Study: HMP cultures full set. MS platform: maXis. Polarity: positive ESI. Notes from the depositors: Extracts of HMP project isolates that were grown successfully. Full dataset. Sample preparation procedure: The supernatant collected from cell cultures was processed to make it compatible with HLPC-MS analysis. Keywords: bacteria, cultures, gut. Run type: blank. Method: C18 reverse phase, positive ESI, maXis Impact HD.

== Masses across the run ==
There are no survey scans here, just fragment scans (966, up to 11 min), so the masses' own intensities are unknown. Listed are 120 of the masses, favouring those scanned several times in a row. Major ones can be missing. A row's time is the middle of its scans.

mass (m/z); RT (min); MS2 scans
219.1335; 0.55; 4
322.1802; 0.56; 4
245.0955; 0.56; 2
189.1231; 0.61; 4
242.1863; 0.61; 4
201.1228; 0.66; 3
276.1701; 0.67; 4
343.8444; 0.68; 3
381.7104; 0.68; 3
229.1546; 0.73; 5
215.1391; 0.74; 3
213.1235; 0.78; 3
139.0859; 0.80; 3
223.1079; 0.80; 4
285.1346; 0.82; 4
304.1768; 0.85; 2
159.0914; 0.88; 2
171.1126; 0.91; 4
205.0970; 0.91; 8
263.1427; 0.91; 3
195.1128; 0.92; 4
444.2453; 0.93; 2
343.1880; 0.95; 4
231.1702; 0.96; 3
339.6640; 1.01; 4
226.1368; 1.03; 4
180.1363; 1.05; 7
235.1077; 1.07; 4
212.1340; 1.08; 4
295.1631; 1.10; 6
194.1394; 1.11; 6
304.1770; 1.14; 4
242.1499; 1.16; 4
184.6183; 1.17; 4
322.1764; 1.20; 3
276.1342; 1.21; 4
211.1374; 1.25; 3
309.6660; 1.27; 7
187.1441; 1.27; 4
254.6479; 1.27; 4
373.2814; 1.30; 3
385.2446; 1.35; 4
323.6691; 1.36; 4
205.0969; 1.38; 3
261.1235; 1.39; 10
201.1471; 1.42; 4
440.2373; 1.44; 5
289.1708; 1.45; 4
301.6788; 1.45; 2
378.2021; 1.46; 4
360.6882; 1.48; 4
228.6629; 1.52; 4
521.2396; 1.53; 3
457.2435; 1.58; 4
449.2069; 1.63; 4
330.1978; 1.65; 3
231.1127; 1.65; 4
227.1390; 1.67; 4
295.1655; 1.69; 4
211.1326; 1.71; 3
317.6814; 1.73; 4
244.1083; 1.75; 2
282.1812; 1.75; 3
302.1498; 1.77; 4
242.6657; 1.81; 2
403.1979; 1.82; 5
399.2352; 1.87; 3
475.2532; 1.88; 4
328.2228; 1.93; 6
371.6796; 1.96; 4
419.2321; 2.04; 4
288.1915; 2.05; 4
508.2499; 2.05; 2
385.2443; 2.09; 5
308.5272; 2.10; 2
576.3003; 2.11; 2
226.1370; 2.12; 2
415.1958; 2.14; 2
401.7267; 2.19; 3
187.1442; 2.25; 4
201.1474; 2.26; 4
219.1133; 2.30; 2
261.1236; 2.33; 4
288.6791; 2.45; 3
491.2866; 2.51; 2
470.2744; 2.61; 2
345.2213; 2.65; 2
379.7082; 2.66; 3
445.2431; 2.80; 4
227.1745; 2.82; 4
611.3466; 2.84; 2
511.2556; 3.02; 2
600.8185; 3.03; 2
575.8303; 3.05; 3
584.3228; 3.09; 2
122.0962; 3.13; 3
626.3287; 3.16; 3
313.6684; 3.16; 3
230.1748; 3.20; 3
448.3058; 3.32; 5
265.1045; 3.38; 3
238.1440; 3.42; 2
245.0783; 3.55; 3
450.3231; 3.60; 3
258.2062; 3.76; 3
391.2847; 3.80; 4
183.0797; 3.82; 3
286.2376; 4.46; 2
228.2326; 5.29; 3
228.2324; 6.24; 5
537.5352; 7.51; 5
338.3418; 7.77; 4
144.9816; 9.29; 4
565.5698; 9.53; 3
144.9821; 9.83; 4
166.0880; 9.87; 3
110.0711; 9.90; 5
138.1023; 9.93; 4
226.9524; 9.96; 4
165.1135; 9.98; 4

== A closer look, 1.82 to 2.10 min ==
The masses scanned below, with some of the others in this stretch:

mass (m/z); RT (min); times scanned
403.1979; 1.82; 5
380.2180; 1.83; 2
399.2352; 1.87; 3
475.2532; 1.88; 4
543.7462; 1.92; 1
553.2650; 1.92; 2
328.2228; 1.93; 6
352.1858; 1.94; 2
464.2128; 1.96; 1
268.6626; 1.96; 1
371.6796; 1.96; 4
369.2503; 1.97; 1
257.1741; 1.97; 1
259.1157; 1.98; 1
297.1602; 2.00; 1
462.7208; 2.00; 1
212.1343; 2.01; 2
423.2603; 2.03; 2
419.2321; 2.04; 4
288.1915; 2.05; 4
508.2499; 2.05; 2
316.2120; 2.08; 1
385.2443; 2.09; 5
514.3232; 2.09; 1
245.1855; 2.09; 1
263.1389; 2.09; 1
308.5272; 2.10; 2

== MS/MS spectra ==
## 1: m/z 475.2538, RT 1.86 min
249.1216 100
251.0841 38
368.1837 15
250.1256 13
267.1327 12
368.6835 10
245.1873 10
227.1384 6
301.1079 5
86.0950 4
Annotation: The ion is C22H36N4NaO6+. This scan alone may not settle the call. Estimated probability 0.91.
Peak assignments:
- 368.1837 C20H27NNaO4+ (loss of C2H9N3O2)
- 251.0841 C20H11+
- 249.1216 C13H17N2O3+
- 86.0950 C5H12N+

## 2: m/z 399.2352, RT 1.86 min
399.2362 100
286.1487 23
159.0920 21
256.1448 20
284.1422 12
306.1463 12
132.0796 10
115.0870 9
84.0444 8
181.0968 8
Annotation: By mass alone: 132.0796 C9H10N+, 115.0870 C5H11N2O+, 84.0444 C4H6NO+. Commonly read as 84.0444 (glutamate or glutamine fragment), though other structures fit.

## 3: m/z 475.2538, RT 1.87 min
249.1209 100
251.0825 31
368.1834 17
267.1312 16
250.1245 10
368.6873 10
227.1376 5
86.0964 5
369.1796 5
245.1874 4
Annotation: The ion is C22H36N4NaO6+. This scan alone may not settle the call. Estimated probability 0.92.
Peak assignments:
- 369.1796 C21H25N2O4+
- 368.1834 C20H27NNaO4+ (loss of C2H9N3O2)
- 227.1376 C11H19N2O3+
- 86.0964 C5H12N+

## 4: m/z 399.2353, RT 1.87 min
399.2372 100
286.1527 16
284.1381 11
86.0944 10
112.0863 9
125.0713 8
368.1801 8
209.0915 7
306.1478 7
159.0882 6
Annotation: By mass alone: 125.0713 C6H9N2O+.

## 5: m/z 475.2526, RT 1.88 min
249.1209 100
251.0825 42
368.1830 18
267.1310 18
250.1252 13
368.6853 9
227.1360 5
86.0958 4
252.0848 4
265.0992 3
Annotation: The ion is C22H36N4NaO6+. This scan alone may not settle the call. Estimated probability 0.93.
Peak assignments:
- 368.1830 C20H27NNaO4+ (loss of C2H9N3O2)
- 227.1360 C9H20N2NaO3+
- 86.0958 C5H12N+

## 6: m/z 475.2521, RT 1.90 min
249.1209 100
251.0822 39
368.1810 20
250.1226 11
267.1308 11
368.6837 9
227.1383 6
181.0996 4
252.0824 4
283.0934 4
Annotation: The ion is C22H36N4NaO6+. This scan alone may not settle the call. Estimated probability 0.91.

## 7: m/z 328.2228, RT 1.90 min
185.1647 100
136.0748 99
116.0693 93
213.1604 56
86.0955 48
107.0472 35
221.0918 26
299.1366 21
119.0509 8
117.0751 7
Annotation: C16H30N3O4+; most likely C16H29N3O4 as [M+H]+. No structure assigned. Estimated probability 0.99.
Peak assignments:
- 185.1647 C10H21N2O+ (loss of C6H9NO3)
- 136.0748 C8H10NO+ (loss of C8H20N2O3)
- 116.0693 C5H10NO2+
- 107.0472 C5H5N3+•
- 86.0955 C5H12N+
Ranked candidates for C16H29N3O4 [M+H]+:
- Val-Leu-Pro, CC(C)CC(NC(=O)C(N)C(C)C)C(=O)N1CCCC1C(=O)O (0.17)
- Val-Ile-Pro, CCC(C)C(NC(=O)C(N)C(C)C)C(=O)N1CCCC1C(=O)O (0.11)
- Ile-Val-Pro, CCC(C)C(N)C(=O)NC(C(=O)N1CCCC1C(=O)O)C(C)C (0.09)
- Leu-Val-Pro, CC(C)CC(N)C(=O)NC(C(=O)N1CCCC1C(=O)O)C(C)C (0.07)
- none of these (0.56)

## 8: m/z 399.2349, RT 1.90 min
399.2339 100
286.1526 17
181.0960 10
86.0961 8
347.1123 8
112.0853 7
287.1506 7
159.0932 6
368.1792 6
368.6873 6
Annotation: C17H31N6O5+; most likely C17H30N6O5 as [M+H]+. No structure assigned. This scan alone may not settle the call. Estimated probability 0.75.
Peak assignments:
- 399.2339 C17H31N6O5+ precursor
- 287.1506 C15H19N4O2+
- 286.1526 C16H20N3O2+
- 181.0960 C9H13N2O2+
- 112.0853 C5H10N3+
- 86.0961 C5H12N+

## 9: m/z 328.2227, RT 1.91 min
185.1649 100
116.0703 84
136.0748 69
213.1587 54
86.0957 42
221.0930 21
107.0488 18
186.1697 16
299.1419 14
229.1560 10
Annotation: C16H30N3O4+; most likely C16H29N3O4 as [M+H]+. No structure assigned. Estimated probability 0.99. Class: Carboxylic acids and derivatives.
Peak assignments:
- 213.1587 C11H21N2O2+ (loss of C5H9NO2)
- 185.1649 C10H21N2O+ (loss of C6H9NO3)
- 136.0748 C8H10NO+ (loss of C8H20N2O3)
- 116.0703 C5H10NO2+
- 107.0488 C7H7O+
- 86.0957 C5H12N+
Ranked candidates for C16H29N3O4 [M+H]+:
- Val-Leu-Pro, CC(C)CC(NC(=O)C(N)C(C)C)C(=O)N1CCCC1C(=O)O (0.17)
- Val-Ile-Pro, CCC(C)C(NC(=O)C(N)C(C)C)C(=O)N1CCCC1C(=O)O (0.11)
- Ile-Val-Pro, CCC(C)C(N)C(=O)NC(C(=O)N1CCCC1C(=O)O)C(C)C (0.09)
- Leu-Val-Pro, CC(C)CC(N)C(=O)NC(C(=O)N1CCCC1C(=O)O)C(C)C (0.07)
- none of these (0.56)

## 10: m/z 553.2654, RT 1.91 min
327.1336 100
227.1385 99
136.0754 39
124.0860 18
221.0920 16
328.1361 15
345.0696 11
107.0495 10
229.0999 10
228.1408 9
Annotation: C29H37N4O7+; most likely C29H36N4O7 as [M+H]+. No structure assigned. Estimated probability 0.81.
Peak assignments:
- 345.0696 C16H13N2O7+
- 327.1336 C18H19N2O4+
- 229.0999 C18H13+
- 227.1385 C11H19N2O3+
- 221.0920 C11H13N2O3+
- 136.0754 C8H10NO+
- 124.0860 C6H10N3+
- 107.0495 C7H7O+

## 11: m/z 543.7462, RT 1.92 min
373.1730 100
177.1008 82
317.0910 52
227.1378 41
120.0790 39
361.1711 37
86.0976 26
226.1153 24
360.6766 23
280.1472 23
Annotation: Unassigned.

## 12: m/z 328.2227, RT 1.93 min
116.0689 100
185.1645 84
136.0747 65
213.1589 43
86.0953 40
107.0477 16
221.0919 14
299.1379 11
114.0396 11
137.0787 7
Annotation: C16H30N3O4+; most likely C16H29N3O4 as [M+H]+. No structure assigned. Estimated probability 0.94. Class: Carboxylic acids and derivatives.
Peak assignments:
- 213.1589 C11H21N2O2+ (loss of C5H9NO2)
- 185.1645 C10H21N2O+ (loss of C6H9NO3)
- 136.0747 C8H10NO+ (loss of C8H20N2O3)
- 116.0689 C5H10NO2+
- 107.0477 C7H7O+
- 86.0953 C5H12N+
Ranked candidates for C16H29N3O4 [M+H]+:
- Val-Leu-Pro, CC(C)CC(NC(=O)C(N)C(C)C)C(=O)N1CCCC1C(=O)O (0.29)
- Val-Ile-Pro, CCC(C)C(NC(=O)C(N)C(C)C)C(=O)N1CCCC1C(=O)O (0.14)
- Ile-Val-Pro, CCC(C)C(N)C(=O)NC(C(=O)N1CCCC1C(=O)O)C(C)C (0.06)
- Leu-Val-Pro, CC(C)CC(N)C(=O)NC(C(=O)N1CCCC1C(=O)O)C(C)C (0.05)
- none of these (0.46)

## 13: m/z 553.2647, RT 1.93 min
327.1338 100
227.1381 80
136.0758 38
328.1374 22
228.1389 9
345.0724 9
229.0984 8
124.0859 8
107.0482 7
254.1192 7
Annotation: C29H37N4O7+; most likely C29H36N4O7 as [M+H]+. No structure assigned. Estimated probability 0.82.
Peak assignments:
- 229.0984 C18H13+
- 227.1381 C11H19N2O3+
- 136.0758 C8H10NO+
- 124.0859 C6H10N3+
- 107.0482 C7H7O+

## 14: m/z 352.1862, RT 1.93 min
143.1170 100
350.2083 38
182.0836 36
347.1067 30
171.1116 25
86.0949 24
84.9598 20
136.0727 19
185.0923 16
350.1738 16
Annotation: Ion formula probably C17H26N3O5+. Estimated probability 0.60.
Peak assignments:
- 185.0923 C8H13N2O3+ (loss of C9H13NO2)
- 182.0836 C12H10N2+•
- 171.1116 C8H15N2O2+ (loss of C9H11NO3)
- 143.1170 C7H15N2O+
- 86.0949 C5H12N+
Ranked candidates for C17H25N3O5 [M+H]+:
- Gly-Leu-Tyr, CC(C)CC(NC(=O)CN)C(=O)NC(Cc1ccc(O)cc1)C(=O)O (0.21)
- Leu-Gly-Tyr, CC(C)CC(N)C(=O)NCC(=O)NC(Cc1ccc(O)cc1)C(=O)O (0.06)
- Gly-Ile-Tyr, CCC(C)C(NC(=O)CN)C(=O)NC(Cc1ccc(O)cc1)C(=O)O (0.05)
- none of these (0.68)

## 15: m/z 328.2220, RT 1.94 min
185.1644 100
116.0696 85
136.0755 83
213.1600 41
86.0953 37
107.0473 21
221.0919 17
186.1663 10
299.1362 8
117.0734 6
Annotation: C16H30N3O4+; most likely C16H29N3O4 as [M+H]+. No structure assigned. Estimated probability 0.94. Class: Carboxylic acids and derivatives.
Peak assignments:
- 213.1600 C11H21N2O2+ (loss of C5H9NO2)
- 185.1644 C10H21N2O+ (loss of C6H9NO3)
- 136.0755 C8H10NO+ (loss of C8H20N2O3)
- 116.0696 C5H10NO2+
- 107.0473 C5H5N3+•
- 86.0953 C5H12N+
Ranked candidates for C16H29N3O4 [M+H]+:
- Val-Leu-Pro, CC(C)CC(NC(=O)C(N)C(C)C)C(=O)N1CCCC1C(=O)O (0.29)
- Val-Ile-Pro, CCC(C)C(NC(=O)C(N)C(C)C)C(=O)N1CCCC1C(=O)O (0.14)
- Ile-Val-Pro, CCC(C)C(N)C(=O)NC(C(=O)N1CCCC1C(=O)O)C(C)C (0.06)
- Leu-Val-Pro, CC(C)CC(N)C(=O)NC(C(=O)N1CCCC1C(=O)O)C(C)C (0.05)
- none of these (0.46)

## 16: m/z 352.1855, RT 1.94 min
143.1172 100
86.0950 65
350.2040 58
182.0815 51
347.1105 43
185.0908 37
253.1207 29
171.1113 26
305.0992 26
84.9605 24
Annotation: Ion formula probably C17H26N3O5+. Estimated probability 0.58.
Peak assignments:
- 253.1207 C15H15N3O+•
- 185.0908 C8H13N2O3+ (loss of C9H13NO2)
- 182.0815 C12H10N2+•
- 171.1113 C8H15N2O2+ (loss of C9H11NO3)
- 143.1172 C7H15N2O+
- 86.0950 C5H12N+
Ranked candidates for C17H25N3O5 [M+H]+:
- Gly-Leu-Tyr, CC(C)CC(NC(=O)CN)C(=O)NC(Cc1ccc(O)cc1)C(=O)O (0.31)
- Leu-Gly-Tyr, CC(C)CC(N)C(=O)NCC(=O)NC(Cc1ccc(O)cc1)C(=O)O (0.07)
- Gly-Ile-Tyr, CCC(C)C(NC(=O)CN)C(=O)NC(Cc1ccc(O)cc1)C(=O)O (0.04)
- none of these (0.58)

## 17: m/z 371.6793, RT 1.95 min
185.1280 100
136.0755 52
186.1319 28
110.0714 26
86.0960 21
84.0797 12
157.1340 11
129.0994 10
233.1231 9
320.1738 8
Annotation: By mass alone: 136.0755 C8H10NO+, 86.0960 C5H12N+, 84.0797 C5H10N+. Commonly read as 136.0755 (tyrosine immonium), 86.0960 (leucine or isoleucine immonium), though other structures fit.

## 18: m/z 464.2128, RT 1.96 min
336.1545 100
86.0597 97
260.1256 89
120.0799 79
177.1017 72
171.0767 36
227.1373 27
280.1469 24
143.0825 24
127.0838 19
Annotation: C21H30N5O7+; most likely C21H29N5O7 as [M+H]+. No structure assigned. Estimated probability 0.91. Class: Carboxylic acids and derivatives. This scan alone may not settle the call.
Peak assignments:
- 336.1545 C16H22N3O5+ (loss of C5H8N2O2)
- 280.1469 C10H22N3O6+ (loss of C11H8N2O)
- 260.1256 C15H18NO3+
- 227.1373 C11H19N2O3+
- 177.1017 C10H13N2O+
- 171.0767 C7H11N2O3+
- 86.0597 C4H8NO+
Ranked candidates for C21H29N5O7 [M+H]+:
- CC(NC(=O)CNC(=O)C1CC(O)CN1C(=O)C(Cc1ccccc1)NC(=O)CN)C(=O)O (in silico) (0.16)
- none of these (0.84)

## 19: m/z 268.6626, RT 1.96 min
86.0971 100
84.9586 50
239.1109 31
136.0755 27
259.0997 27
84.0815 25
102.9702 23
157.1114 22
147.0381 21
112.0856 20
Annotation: Unassigned.

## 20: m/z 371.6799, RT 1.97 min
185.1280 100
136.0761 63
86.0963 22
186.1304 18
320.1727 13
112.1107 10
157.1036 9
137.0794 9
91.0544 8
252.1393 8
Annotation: By mass alone: 136.0761 C8H10NO+, 112.1107 C7H14N+, 91.0544 C7H7+, 86.0963 C5H12N+. Commonly read as 136.0761 (tyrosine immonium), 86.0963 (leucine or isoleucine immonium), though other structures fit.

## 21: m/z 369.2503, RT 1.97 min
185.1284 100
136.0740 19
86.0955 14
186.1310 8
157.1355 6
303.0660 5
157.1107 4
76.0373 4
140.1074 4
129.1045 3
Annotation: Ion formula probably C18H33N4O4+. This scan alone may not settle the call. Estimated probability 0.81.
Peak assignments:
- 185.1284 C9H17N2O2+ (loss of C9H16N2O2)
- 136.0740 C8H10NO+
- 86.0955 C5H12N+

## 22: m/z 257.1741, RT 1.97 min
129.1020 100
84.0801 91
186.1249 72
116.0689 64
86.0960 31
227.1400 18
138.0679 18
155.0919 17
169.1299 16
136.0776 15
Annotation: By mass alone: 86.0960 C5H12N+, 84.0801 C5H10N+. Commonly read as 86.0960 (leucine or isoleucine immonium), 84.0801 (lysine or pipecolate immonium), though other structures fit.

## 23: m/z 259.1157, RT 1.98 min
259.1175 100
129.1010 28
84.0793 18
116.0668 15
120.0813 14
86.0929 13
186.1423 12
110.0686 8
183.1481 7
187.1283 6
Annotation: By mass alone: 84.0793 C5H10N+. Commonly read as 84.0793 (lysine or pipecolate immonium), though other structures fit.

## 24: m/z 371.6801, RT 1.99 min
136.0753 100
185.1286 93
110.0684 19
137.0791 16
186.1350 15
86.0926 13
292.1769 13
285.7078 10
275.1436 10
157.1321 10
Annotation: Not annotated.

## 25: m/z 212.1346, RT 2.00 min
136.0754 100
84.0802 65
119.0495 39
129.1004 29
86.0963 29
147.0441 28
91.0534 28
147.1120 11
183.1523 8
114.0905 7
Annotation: By mass alone: 84.0802 C5H10N+. Commonly read as 84.0802 (lysine or pipecolate immonium), though other structures fit.

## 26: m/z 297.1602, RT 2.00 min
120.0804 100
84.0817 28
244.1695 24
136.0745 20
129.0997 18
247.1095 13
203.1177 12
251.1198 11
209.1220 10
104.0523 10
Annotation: C18H21N2O2+; most likely C18H20N2O2 as [M+H]+. No structure assigned. This scan alone may not settle the call. Estimated probability 0.85.
Peak assignments:
- 203.1177 C12H15N2O+ (loss of C6H6O)
- 136.0745 C8H10NO+ (loss of C10H11NO)

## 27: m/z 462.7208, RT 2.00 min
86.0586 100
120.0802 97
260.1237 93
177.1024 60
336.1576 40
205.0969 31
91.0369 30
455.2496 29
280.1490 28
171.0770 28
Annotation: By mass alone: 86.0586 C4H8NO+.

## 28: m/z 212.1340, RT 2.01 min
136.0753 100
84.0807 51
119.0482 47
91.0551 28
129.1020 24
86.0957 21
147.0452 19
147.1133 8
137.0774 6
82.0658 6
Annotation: Unassigned.

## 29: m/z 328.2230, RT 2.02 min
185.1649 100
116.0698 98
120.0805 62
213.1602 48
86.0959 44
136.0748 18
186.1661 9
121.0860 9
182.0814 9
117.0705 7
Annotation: C16H30N3O4+; most likely C16H29N3O4 as [M+H]+. No structure assigned. Estimated probability 0.96.
Peak assignments:
- 185.1649 C10H21N2O+ (loss of C6H9NO3)
- 182.0814 C9H12NO3+ (loss of C7H18N2O)
- 136.0748 C8H10NO+ (loss of C8H20N2O3)
- 116.0698 C5H10NO2+
- 86.0959 C5H12N+
Ranked candidates for C16H29N3O4 [M+H]+:
- Val-Leu-Pro, CC(C)CC(NC(=O)C(N)C(C)C)C(=O)N1CCCC1C(=O)O (0.29)
- Val-Ile-Pro, CCC(C)C(NC(=O)C(N)C(C)C)C(=O)N1CCCC1C(=O)O (0.14)
- Ile-Val-Pro, CCC(C)C(N)C(=O)NC(C(=O)N1CCCC1C(=O)O)C(C)C (0.06)
- Leu-Val-Pro, CC(C)CC(N)C(=O)NC(C(=O)N1CCCC1C(=O)O)C(C)C (0.05)
- none of these (0.46)

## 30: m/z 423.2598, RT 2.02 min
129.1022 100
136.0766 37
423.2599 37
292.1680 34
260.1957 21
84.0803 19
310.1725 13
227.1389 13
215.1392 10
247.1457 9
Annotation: C21H35N4O5+; most likely C21H34N4O5 as [M+H]+. No structure assigned. Estimated probability 0.81.
Peak assignments:
- 423.2599 C21H35N4O5+ precursor
- 310.1725 C15H24N3O4+ (loss of C6H11NO)
- 292.1680 C20H22NO+
- 260.1957 C12H26N3O3+ (loss of C9H9NO2)
- 247.1457 C19H19+
- 227.1389 C11H19N2O3+ (loss of C10H16N2O2)
- 215.1392 C10H19N2O3+
- 129.1022 C6H13N2O+
- 84.0803 C5H10N+
Ranked candidates for C21H34N4O5 [M+H]+:
- Tyr-Lys-Ile, CCC(C)C(NC(=O)C(CCCCN)NC(=O)C(N)Cc1ccc(O)cc1)C(=O)O (0.10)
- Tyr-Lys-Leu, CC(C)CC(NC(=O)C(CCCCN)NC(=O)C(N)Cc1ccc(O)cc1)C(=O)O (0.08)
- Lys-Tyr-Ile, CCC(C)C(NC(=O)C(Cc1ccc(O)cc1)NC(=O)C(N)CCCCN)C(=O)O (0.06)
- Lys-Tyr-Leu, CC(C)CC(NC(=O)C(Cc1ccc(O)cc1)NC(=O)C(N)CCCCN)C(=O)O (0.05)
- none of these (0.71)

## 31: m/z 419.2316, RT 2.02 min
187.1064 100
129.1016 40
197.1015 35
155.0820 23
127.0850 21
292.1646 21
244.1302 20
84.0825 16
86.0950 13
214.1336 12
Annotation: By mass alone: 86.0950 C5H12N+.

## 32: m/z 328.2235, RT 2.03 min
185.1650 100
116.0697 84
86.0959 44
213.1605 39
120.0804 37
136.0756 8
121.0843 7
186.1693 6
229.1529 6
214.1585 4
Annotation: C16H30N3O4+; most likely C16H29N3O4 as [M+H]+. No structure assigned. Estimated probability 0.94.
Peak assignments:
- 229.1529 C11H21N2O3+ (loss of C5H9NO)
- 214.1585 C15H20N+
- 185.1650 C10H21N2O+ (loss of C6H9NO3)
- 136.0756 C8H10NO+ (loss of C8H20N2O3)
- 116.0697 C5H10NO2+
- 86.0959 C5H12N+
Ranked candidates for C16H29N3O4 [M+H]+:
- Ile-Val-Pro, CCC(C)C(N)C(=O)NC(C(=O)N1CCCC1C(=O)O)C(C)C (0.10)
- Val-Ile-Pro, CCC(C)C(NC(=O)C(N)C(C)C)C(=O)N1CCCC1C(=O)O (0.08)
- Leu-Val-Pro, CC(C)CC(N)C(=O)NC(C(=O)N1CCCC1C(=O)O)C(C)C (0.06)
- Val-Leu-Pro, CC(C)CC(NC(=O)C(N)C(C)C)C(=O)N1CCCC1C(=O)O (0.04)
- none of these (0.72)

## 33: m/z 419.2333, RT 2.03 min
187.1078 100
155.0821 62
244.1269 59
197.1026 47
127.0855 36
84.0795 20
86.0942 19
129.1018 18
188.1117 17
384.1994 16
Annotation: By mass alone: 84.0795 C5H10N+. Commonly read as 84.0795 (lysine or pipecolate immonium), though other structures fit.

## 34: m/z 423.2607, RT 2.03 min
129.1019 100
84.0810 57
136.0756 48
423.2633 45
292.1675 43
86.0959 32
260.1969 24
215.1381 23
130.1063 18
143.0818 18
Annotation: Ion formula probably C21H35N4O5+. Estimated probability 0.59.
Peak assignments:
- 292.1675 C20H22NO+
- 215.1381 C10H19N2O3+
- 143.0818 C6H11N2O2+
- 136.0756 C8H10NO+
- 129.1019 C6H13N2O+
- 86.0959 C5H12N+
- 84.0810 C5H10N+
Ranked candidates for C21H34N4O5 [M+H]+:
- Tyr-Lys-Ile, CCC(C)C(NC(=O)C(CCCCN)NC(=O)C(N)Cc1ccc(O)cc1)C(=O)O (0.08)
- Lys-Tyr-Ile, CCC(C)C(NC(=O)C(Cc1ccc(O)cc1)NC(=O)C(N)CCCCN)C(=O)O (0.08)
- Lys-Tyr-Leu, CC(C)CC(NC(=O)C(Cc1ccc(O)cc1)NC(=O)C(N)CCCCN)C(=O)O (0.05)
- Tyr-Lys-Leu, CC(C)CC(NC(=O)C(CCCCN)NC(=O)C(N)Cc1ccc(O)cc1)C(=O)O (0.04)
- COC(=O)C(NC(=O)C(CCCCN)NC(=O)C(N)Cc1ccc(O)cc1)C(C)C (in silico) (0.04)
- none of these (0.71)

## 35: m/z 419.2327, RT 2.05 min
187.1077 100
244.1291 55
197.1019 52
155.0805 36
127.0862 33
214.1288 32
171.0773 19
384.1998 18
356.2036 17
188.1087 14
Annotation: No annotation.

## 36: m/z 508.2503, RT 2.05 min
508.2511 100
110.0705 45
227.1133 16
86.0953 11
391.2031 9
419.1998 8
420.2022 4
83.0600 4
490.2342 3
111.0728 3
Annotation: C22H34N7O7+; most likely C22H33N7O7 as [M+H]+. No structure assigned. Estimated probability 0.89. Class: Polypeptides.
Peak assignments:
- 508.2511 C22H34N7O7+ precursor
- 419.1998 C19H27N6O5+ (loss of C3H7NO2)
- 391.2031 C15H29N5O7+•
- 227.1133 C9H15N4O3+
- 110.0705 C5H8N3+
- 86.0953 C5H12N+
- 83.0600 C4H7N2+
Ranked candidates for C22H33N7O7 [M+H]+:
- CCC(C)C(NC(=O)CNC(=O)C1CCC(=O)N1)C(=O)NC(Cc1cnc[nH]1)C(=O)NC(C)C(=O)O (in silico) (0.21)
- none of these (0.79)

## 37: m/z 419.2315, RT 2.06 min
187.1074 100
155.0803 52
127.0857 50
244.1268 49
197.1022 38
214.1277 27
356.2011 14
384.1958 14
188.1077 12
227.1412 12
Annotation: No annotation.

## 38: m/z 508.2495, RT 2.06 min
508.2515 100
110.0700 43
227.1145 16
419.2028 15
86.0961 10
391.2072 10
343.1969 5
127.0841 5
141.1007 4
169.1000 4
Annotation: C22H34N7O7+; most likely C22H33N7O7 as [M+H]+. No structure assigned. Estimated probability 0.84.
Peak assignments:
- 508.2515 C22H34N7O7+ precursor
- 419.2028 C19H27N6O5+ (loss of C3H7NO2)
- 391.2072 C18H27N6O4+ (loss of C4H7NO3)
- 343.1969 C15H27N4O5+ (loss of C7H7N3O2)
- 169.1000 C13H13+
- 141.1007 C7H13N2O+
- 110.0700 C5H8N3+
- 86.0961 C5H12N+
Ranked candidates for C22H33N7O7 [M+H]+:
- CC(C)CC(NC(=O)CNC(=O)C1CCC(=O)N1)C(=O)NC(Cc1cnc[nH]1)C(=O)NC(C)C(=O)O (in silico) (0.12)
- CCC(C)C(NC(=O)CNC(=O)C1CCC(=O)N1)C(=O)NC(Cc1cnc[nH]1)C(=O)NC(C)C(=O)O (in silico) (0.07)
- none of these (0.81)

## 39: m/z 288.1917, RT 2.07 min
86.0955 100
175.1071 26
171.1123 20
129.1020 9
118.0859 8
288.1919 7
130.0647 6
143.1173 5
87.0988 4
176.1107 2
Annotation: Tentatively Ile-Gly-Val, CCC(C)C(N)C(=O)NCC(=O)NC(C(=O)O)C(C)C or a related isomer (C13H25N3O4, [M+H]+). Estimated probability 0.56. Class: Polypeptides.
Peak assignments:
- 288.1919 C13H26N3O4+ precursor
- 175.1071 C7H15N2O3+ (loss of C6H11NO)
- 171.1123 C8H15N2O2+ (loss of C5H11NO2)
- 143.1173 C7H15N2O+ (loss of C6H11NO3)
- 130.0647 C9H8N+
- 129.1020 C6H13N2O+ (loss of C7H13NO3)
- 118.0859 C5H12NO2+ (loss of C8H14N2O2)
- 86.0955 C5H12N+

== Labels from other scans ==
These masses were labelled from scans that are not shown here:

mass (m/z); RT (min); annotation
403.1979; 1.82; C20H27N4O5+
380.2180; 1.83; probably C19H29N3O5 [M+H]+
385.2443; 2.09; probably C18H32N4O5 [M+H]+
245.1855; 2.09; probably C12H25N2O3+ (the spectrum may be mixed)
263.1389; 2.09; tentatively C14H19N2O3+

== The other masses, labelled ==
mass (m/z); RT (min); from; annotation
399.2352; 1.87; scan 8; probably C17H30N6O5 [M+H]+
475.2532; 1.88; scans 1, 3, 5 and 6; probably C22H36N4NaO6+
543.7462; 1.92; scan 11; no label
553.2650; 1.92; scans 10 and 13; probably C29H36N4O7 [M+H]+
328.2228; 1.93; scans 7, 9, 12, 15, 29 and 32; probably C16H29N3O4 [M+H]+
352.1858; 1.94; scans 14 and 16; tentatively C17H26N3O5+
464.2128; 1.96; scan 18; probably C21H29N5O7 [M+H]+
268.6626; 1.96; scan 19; no label
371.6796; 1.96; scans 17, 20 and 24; no label
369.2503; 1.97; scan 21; tentatively C18H33N4O4+
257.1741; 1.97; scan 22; no label
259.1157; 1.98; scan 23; no label
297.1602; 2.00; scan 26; probably C18H20N2O2 [M+H]+
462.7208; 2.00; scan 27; no label
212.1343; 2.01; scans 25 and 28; no label
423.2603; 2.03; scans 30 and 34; probably C21H34N4O5 [M+H]+
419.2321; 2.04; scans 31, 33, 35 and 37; no label
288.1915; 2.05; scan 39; tentatively Ile-Gly-Val or an isomer, C13H25N3O4 [M+H]+
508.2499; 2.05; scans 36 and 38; probably C22H33N7O7 [M+H]+
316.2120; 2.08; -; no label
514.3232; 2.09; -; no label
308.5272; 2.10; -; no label